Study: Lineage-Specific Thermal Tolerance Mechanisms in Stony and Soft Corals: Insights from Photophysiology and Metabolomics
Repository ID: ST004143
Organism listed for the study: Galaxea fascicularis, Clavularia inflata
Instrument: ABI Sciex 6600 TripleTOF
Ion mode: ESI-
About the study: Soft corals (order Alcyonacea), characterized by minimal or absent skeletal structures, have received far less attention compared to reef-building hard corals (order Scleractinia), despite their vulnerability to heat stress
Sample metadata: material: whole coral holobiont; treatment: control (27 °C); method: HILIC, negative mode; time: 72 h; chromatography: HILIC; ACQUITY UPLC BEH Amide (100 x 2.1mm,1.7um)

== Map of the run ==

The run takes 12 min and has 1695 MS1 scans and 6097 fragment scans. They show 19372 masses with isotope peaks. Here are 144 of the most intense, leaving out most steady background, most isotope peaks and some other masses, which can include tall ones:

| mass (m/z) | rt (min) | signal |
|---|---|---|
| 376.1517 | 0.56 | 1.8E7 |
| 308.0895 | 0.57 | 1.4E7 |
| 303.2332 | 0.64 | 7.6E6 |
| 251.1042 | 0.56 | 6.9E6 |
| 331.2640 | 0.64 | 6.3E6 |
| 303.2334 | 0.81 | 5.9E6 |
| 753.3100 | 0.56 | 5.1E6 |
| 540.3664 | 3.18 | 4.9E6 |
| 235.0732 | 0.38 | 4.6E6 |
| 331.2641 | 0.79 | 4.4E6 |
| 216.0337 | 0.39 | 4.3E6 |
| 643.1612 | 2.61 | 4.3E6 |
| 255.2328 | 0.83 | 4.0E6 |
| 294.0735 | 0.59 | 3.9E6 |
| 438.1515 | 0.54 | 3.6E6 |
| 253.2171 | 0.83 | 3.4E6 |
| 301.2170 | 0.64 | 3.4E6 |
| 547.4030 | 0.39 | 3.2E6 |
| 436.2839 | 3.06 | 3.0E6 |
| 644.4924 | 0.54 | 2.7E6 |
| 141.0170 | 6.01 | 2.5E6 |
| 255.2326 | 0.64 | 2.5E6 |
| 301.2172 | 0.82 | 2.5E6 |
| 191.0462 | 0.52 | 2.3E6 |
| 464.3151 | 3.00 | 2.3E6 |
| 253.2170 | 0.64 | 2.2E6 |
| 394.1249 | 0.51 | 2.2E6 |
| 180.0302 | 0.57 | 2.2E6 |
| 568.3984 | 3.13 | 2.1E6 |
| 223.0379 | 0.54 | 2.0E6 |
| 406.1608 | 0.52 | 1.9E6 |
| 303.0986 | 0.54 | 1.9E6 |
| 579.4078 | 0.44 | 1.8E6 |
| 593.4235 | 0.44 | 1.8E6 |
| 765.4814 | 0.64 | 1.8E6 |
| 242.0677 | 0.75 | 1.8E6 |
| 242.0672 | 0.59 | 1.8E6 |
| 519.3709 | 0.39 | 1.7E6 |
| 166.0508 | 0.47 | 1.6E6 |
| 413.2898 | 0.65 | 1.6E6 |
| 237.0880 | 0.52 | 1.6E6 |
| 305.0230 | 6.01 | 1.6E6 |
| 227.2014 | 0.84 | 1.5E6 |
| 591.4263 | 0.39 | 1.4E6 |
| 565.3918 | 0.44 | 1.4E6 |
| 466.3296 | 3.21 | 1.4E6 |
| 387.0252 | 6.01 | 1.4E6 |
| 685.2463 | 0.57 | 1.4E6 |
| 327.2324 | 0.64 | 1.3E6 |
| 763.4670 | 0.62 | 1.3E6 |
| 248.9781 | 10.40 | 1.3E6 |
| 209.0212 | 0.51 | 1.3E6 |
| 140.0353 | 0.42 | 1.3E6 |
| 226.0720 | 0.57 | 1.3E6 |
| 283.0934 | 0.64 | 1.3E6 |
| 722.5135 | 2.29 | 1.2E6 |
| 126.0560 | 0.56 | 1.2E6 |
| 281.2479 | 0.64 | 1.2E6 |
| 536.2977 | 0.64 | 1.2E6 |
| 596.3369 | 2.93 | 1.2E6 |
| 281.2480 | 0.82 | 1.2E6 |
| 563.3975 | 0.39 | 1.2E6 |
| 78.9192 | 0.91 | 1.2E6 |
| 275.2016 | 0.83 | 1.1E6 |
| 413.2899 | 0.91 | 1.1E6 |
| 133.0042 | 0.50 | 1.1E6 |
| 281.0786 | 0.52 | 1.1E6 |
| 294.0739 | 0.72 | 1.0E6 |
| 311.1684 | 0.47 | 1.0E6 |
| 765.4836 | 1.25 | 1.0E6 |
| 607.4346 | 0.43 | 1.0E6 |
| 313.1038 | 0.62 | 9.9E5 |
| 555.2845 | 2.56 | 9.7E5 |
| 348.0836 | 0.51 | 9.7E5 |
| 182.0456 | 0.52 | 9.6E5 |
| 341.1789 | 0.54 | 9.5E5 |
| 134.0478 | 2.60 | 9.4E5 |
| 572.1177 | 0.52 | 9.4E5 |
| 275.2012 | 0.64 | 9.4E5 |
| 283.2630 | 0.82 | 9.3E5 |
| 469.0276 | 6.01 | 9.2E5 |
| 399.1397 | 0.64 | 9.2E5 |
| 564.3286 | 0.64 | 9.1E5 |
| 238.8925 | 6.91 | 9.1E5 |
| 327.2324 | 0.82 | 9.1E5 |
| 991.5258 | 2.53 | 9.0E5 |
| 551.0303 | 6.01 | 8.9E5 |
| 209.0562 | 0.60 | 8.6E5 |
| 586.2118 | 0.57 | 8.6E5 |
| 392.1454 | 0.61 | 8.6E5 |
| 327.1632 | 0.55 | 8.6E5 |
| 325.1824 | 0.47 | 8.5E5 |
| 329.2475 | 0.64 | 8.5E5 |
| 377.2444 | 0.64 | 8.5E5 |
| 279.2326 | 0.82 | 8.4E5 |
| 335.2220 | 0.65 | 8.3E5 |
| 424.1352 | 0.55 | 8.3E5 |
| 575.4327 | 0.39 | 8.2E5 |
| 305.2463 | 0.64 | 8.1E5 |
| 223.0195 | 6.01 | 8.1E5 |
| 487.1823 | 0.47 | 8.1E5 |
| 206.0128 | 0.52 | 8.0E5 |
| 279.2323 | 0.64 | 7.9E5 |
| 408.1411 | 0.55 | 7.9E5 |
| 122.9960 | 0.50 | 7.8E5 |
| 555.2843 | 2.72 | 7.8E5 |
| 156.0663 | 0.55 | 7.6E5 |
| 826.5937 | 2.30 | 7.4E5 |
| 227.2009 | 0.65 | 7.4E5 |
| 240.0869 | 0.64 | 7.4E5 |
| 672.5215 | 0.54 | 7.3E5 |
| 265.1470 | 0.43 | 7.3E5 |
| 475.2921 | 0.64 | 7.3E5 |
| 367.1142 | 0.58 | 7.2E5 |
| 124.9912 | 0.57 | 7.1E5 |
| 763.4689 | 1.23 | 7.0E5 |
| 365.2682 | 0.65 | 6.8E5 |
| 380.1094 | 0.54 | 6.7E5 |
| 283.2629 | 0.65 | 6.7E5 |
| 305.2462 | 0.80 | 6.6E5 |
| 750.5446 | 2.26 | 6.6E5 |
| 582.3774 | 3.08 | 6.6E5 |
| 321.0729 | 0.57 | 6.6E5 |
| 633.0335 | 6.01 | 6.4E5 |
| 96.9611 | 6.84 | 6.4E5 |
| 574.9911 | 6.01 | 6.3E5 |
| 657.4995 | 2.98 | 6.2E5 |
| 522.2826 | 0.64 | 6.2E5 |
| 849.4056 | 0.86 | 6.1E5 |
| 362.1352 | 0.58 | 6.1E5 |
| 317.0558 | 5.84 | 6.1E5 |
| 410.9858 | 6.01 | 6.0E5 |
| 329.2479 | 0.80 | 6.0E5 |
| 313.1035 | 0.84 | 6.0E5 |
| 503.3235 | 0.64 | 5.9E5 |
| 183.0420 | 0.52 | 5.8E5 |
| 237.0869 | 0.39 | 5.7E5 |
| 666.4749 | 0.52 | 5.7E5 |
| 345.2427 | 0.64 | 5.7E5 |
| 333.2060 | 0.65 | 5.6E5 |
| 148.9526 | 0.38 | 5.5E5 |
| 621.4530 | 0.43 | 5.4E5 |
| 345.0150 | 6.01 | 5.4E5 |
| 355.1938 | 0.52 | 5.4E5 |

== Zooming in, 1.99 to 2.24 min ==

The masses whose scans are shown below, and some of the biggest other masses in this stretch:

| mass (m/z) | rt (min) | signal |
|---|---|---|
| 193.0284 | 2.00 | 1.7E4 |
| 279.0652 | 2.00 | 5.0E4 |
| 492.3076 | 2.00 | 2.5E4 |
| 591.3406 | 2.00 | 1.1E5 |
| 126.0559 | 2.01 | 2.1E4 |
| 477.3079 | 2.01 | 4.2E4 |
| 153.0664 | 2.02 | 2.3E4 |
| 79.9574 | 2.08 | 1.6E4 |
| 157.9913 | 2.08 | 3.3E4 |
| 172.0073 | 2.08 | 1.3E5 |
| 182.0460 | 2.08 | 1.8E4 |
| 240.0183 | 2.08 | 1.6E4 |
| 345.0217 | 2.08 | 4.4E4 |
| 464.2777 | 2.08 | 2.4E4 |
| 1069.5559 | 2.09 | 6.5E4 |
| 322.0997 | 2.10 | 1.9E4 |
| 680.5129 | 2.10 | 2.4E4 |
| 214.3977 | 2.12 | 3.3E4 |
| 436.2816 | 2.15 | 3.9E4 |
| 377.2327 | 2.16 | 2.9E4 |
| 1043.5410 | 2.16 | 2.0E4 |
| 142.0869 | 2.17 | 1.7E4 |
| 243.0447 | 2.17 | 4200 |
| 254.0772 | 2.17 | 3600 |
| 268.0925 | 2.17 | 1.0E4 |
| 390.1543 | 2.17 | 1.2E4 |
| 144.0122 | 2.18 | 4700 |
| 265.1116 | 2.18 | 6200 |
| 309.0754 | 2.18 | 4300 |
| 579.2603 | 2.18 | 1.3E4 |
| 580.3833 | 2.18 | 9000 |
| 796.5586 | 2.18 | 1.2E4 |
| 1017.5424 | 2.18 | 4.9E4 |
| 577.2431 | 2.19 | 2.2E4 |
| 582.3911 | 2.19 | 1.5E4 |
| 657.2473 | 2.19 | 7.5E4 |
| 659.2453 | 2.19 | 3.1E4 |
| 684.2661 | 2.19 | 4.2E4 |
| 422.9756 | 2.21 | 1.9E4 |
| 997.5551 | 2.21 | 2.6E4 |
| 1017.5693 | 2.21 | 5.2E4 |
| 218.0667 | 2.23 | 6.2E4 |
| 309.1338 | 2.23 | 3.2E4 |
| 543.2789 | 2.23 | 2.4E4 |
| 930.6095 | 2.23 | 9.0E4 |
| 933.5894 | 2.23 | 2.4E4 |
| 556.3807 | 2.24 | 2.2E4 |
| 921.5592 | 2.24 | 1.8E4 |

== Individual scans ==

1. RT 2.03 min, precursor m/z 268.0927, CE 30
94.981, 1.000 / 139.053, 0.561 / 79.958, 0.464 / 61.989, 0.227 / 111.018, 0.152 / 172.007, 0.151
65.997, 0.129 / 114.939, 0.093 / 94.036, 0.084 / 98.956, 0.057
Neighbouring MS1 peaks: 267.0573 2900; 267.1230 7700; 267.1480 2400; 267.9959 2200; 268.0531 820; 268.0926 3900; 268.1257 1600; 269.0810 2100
The ion is C11H14N3O5-. A better scan would help confirm this. Much of the strong signal is not assigned to this ion. The spectrum may be mixed.

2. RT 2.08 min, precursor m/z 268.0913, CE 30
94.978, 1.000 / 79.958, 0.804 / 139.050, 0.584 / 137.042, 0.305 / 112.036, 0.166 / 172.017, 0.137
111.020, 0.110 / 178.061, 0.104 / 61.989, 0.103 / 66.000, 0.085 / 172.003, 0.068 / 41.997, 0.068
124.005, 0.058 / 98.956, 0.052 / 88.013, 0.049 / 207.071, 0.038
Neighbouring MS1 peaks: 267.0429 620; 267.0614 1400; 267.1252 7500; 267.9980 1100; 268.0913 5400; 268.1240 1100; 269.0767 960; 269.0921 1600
The ion is C11H14N3O5-. A better scan would help confirm this. Much of the strong signal is not assigned to this ion.

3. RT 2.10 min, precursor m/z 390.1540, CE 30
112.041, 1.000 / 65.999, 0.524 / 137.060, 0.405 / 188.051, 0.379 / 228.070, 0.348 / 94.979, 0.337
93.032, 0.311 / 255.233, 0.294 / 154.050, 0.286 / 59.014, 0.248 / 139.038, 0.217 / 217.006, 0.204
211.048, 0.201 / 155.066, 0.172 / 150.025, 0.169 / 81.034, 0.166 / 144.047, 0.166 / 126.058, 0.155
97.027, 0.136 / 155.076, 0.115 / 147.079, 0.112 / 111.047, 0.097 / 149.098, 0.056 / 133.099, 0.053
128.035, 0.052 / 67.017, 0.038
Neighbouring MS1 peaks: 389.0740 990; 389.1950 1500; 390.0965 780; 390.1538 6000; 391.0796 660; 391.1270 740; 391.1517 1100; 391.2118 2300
Best ion formula, uncertain: C20H24NO7-. Confidence 0.63.
Annotated peaks:
154.050 C7H8NO3-
149.098 C10H13O-
139.038 C7H7O3-
137.060 C8H9O2-
128.035 C5H6NO3-
112.041 C5H6NO2-
81.034 C5H5O-
65.999 C3NO-
59.014 C2H3O2-

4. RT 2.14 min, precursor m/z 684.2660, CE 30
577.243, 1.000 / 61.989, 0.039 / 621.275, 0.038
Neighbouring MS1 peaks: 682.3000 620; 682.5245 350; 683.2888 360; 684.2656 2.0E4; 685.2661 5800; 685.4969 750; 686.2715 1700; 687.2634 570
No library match. Candidate ion formulas, none certain: C35H42NO13-, score 0.49.

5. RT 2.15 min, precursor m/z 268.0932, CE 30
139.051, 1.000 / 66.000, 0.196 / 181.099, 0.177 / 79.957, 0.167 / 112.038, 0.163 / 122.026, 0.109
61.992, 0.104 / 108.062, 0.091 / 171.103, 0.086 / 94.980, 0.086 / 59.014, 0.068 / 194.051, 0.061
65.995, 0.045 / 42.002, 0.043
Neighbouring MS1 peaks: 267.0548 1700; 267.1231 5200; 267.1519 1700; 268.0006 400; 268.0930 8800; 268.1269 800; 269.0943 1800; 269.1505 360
Likely formula C11H15N3O5 ([M-H]-, ion C11H14N3O5-). Confidence 0.84. Likely class: Carboxylic acids and derivatives.
Annotated peaks:
181.099 C9H13N2O2- (loss of C2HNO3)
139.051 C6H7N2O2- (loss of C5H7NO3)
122.026 C6H4NO2- (loss of C5H10N2O3)
112.038 C5H6NO2- (loss of C6H8N2O3)
59.014 C2H3O2-

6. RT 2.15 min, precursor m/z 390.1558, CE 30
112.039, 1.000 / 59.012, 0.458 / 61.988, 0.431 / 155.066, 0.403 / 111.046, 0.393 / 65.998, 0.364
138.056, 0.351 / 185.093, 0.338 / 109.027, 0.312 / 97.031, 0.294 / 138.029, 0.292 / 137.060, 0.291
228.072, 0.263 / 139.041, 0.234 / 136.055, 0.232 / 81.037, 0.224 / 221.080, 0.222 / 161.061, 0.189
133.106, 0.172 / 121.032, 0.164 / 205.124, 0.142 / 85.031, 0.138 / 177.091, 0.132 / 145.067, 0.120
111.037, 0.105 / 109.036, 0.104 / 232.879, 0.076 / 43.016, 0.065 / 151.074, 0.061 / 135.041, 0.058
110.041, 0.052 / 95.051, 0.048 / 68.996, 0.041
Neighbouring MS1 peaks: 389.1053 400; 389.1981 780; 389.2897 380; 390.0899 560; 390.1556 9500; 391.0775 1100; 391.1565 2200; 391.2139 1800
The ion is C20H24NO7-. A better scan would help confirm this. Confidence 0.92.
Annotated peaks:
221.080 C12H13O4- (loss of C8H11NO3)
205.124 C13H17O2- (loss of C7H7NO5)
177.091 C11H13O2-
161.061 C10H9O2-
145.067 C10H9O-
139.041 C7H7O3-
138.056 C7H8NO2-
137.060 C8H9O2-
112.039 C5H6NO2-
111.046 C6H7O2-
97.031 C5H5O2-
95.051 C6H7O-
85.031 C4H5O2-
65.998 C3NO-

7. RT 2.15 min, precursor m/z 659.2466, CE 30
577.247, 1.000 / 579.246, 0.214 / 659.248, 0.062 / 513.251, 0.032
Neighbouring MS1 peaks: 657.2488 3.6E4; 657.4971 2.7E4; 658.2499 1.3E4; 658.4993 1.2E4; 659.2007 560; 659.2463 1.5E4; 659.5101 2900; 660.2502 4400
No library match. Candidate ion formulas, none certain: C25H43N2O18-, score 0.15; C30H43O16-, score 0.13.

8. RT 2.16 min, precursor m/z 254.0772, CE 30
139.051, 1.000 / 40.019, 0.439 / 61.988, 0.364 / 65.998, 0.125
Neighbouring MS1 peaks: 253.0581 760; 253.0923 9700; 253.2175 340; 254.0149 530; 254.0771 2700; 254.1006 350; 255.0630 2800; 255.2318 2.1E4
Best ion formula, uncertain: C10H12N3O5-. Confidence 0.53.
Annotated peaks:
139.051 C6H7N2O2- (loss of C4H5NO3)
65.998 C3NO- (loss of C7H12N2O4)
40.019 C2H2N-

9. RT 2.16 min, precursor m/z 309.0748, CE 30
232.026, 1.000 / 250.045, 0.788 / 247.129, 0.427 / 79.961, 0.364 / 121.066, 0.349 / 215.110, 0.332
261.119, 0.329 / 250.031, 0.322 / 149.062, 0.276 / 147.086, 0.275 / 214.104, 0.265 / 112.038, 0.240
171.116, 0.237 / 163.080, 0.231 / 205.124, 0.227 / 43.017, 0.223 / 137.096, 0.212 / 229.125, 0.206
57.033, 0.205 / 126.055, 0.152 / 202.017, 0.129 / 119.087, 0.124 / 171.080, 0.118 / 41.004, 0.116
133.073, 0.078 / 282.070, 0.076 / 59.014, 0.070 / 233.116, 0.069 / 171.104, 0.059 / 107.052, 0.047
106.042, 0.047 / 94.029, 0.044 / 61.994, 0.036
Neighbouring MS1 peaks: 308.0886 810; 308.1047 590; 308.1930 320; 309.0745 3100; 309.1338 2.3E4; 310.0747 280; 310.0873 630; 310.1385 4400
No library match. No formula scored well. Small ions: 59.014 C2H3O2-, 57.033 C3H5O-, 43.017 C2H3O-, 41.004 C2HO-. The spectrum may be mixed.

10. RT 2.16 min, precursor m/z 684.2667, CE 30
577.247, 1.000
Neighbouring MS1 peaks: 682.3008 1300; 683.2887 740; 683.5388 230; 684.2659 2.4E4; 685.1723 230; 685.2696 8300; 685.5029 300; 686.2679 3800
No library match. No formula scored well.

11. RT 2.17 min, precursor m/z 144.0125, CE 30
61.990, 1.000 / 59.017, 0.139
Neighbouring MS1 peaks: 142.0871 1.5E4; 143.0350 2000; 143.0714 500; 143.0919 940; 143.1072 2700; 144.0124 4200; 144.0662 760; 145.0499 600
Best ion formula, uncertain: C5H6NO2S-. Another ion of the same compound would help confirm this. Much of the strong signal is not assigned to this ion.

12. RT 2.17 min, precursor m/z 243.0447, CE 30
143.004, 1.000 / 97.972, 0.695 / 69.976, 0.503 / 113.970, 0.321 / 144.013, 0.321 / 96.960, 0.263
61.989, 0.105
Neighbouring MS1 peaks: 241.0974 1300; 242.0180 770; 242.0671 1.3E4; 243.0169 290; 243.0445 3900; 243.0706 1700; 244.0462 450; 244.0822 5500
Best ion formula, uncertain: C9H11N2O4S-. Confidence 0.61.
Annotated peaks:
144.013 C5H6NO2S- (loss of C4H5NO2)
97.972 C3NOS- (loss of C6H11NO3)
96.960 HO4S- (loss of C9H10N2)
69.976 C2NS- (loss of C7H11NO4)

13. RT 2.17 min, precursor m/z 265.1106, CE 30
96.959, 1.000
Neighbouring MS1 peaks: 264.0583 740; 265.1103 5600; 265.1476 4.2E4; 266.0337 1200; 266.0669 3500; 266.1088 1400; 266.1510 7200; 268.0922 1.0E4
Likely formula C11H22O5S ([M-H]-, ion C11H21O5S-). Confidence 0.91. Likely class: Organic sulfuric acids and derivatives. A better scan would help confirm this. The spectrum may be mixed.
Annotated peaks:
96.959 HO4S- (loss of C11H20O)
Structure candidates for C11H22O5S [M-H]-, most likely first:
3-oxoundecyl hydrogen sulfate, CCCCCCCCC(=O)CCOS(=O)(=O)O: 0.12
none of these: 0.88

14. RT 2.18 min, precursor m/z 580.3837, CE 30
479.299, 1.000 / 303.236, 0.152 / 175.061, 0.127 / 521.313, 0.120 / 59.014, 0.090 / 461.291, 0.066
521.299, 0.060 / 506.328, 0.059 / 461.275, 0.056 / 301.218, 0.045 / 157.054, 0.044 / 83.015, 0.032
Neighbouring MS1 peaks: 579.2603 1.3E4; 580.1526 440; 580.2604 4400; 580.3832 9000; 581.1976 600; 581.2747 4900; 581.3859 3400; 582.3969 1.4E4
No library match. Candidate ion formulas, none certain: C32H54NO8-, score 0.55. If right, neutral C32H55NO8, [M-H]-. Under C32H54NO8-: assigned ions: 521.313 C29H45O8-, 479.299 C27H43O7-, 461.291 C27H41O6-, 303.236 C20H31O2-, 301.218 C20H29O2-, 175.061 C7H11O5-, 59.014 C2H3O2-. Mass differences fit C3H9N to 521.313.

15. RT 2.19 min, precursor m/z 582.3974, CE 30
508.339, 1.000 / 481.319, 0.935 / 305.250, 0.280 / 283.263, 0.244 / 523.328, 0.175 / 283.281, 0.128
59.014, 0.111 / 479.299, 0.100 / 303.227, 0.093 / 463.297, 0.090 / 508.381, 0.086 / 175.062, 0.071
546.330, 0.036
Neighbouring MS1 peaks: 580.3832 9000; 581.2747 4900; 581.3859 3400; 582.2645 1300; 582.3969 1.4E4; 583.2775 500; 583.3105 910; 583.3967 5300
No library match. No formula scored well. Mass differences fit C3H9N to 523.328. Small ions: 59.014 C2H3O2-.

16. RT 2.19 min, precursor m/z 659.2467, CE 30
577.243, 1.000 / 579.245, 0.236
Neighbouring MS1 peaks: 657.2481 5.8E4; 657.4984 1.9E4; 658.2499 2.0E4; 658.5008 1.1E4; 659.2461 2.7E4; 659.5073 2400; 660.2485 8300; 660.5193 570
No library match. Candidate ion formulas, none certain: C37H39O11-, score 0.22; C25H43N2O18-, score 0.12.

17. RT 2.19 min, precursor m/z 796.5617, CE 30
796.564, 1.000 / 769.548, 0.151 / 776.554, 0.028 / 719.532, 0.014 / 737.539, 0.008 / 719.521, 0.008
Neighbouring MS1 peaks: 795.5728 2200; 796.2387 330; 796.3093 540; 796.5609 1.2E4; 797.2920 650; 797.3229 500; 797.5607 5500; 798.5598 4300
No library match. No formula scored well. Mass differences fit HF to 776.554, HCN to 769.548.

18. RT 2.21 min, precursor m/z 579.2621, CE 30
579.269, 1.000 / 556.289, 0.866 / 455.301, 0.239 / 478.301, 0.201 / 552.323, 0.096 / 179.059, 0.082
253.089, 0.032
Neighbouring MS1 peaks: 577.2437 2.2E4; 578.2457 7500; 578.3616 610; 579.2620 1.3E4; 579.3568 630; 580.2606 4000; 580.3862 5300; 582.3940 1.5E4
Best ion formula, uncertain: C27H44ClO11-. Another ion of the same compound would help confirm this.

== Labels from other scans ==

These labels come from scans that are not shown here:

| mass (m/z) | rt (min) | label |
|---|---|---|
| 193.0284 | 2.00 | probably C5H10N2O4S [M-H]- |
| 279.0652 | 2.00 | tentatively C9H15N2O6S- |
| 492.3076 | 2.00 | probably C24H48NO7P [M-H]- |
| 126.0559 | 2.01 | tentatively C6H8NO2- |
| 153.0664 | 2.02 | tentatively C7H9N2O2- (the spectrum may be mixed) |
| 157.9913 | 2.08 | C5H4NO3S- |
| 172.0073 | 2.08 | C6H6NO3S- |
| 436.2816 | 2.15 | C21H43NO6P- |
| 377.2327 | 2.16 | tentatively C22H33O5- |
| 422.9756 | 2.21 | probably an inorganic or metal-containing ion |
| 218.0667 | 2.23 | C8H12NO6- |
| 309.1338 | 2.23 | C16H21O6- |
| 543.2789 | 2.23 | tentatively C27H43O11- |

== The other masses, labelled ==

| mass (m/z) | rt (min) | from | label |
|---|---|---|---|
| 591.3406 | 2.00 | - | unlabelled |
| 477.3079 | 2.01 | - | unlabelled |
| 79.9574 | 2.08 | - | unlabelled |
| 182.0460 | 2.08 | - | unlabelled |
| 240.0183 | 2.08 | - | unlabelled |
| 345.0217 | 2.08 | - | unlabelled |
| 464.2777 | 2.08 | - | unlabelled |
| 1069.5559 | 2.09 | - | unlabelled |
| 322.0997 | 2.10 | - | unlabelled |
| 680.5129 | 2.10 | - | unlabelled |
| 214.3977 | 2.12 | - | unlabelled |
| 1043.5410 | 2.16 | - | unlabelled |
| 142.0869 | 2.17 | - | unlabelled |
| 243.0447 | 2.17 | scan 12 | tentatively C9H11N2O4S- |
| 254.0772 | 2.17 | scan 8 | tentatively C10H12N3O5- |
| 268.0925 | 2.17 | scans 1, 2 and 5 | probably C11H15N3O5 [M-H]- |
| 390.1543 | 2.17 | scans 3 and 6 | tentatively C20H24NO7- |
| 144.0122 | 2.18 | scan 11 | tentatively C5H6NO2S- (the spectrum may be mixed) |
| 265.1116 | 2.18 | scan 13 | probably C11H22O5S [M-H]- (the spectrum may be mixed) |
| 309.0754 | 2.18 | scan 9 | unlabelled |
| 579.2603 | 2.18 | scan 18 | tentatively C27H44ClO11- |
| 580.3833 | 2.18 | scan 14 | unlabelled |
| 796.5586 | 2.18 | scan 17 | unlabelled |
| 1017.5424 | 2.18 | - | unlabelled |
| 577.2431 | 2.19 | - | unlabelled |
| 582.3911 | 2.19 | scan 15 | unlabelled |
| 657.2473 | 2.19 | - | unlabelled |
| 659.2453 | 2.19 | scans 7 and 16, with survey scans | probably an isotope peak of 657.2473 |
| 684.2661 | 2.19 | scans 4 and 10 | unlabelled |
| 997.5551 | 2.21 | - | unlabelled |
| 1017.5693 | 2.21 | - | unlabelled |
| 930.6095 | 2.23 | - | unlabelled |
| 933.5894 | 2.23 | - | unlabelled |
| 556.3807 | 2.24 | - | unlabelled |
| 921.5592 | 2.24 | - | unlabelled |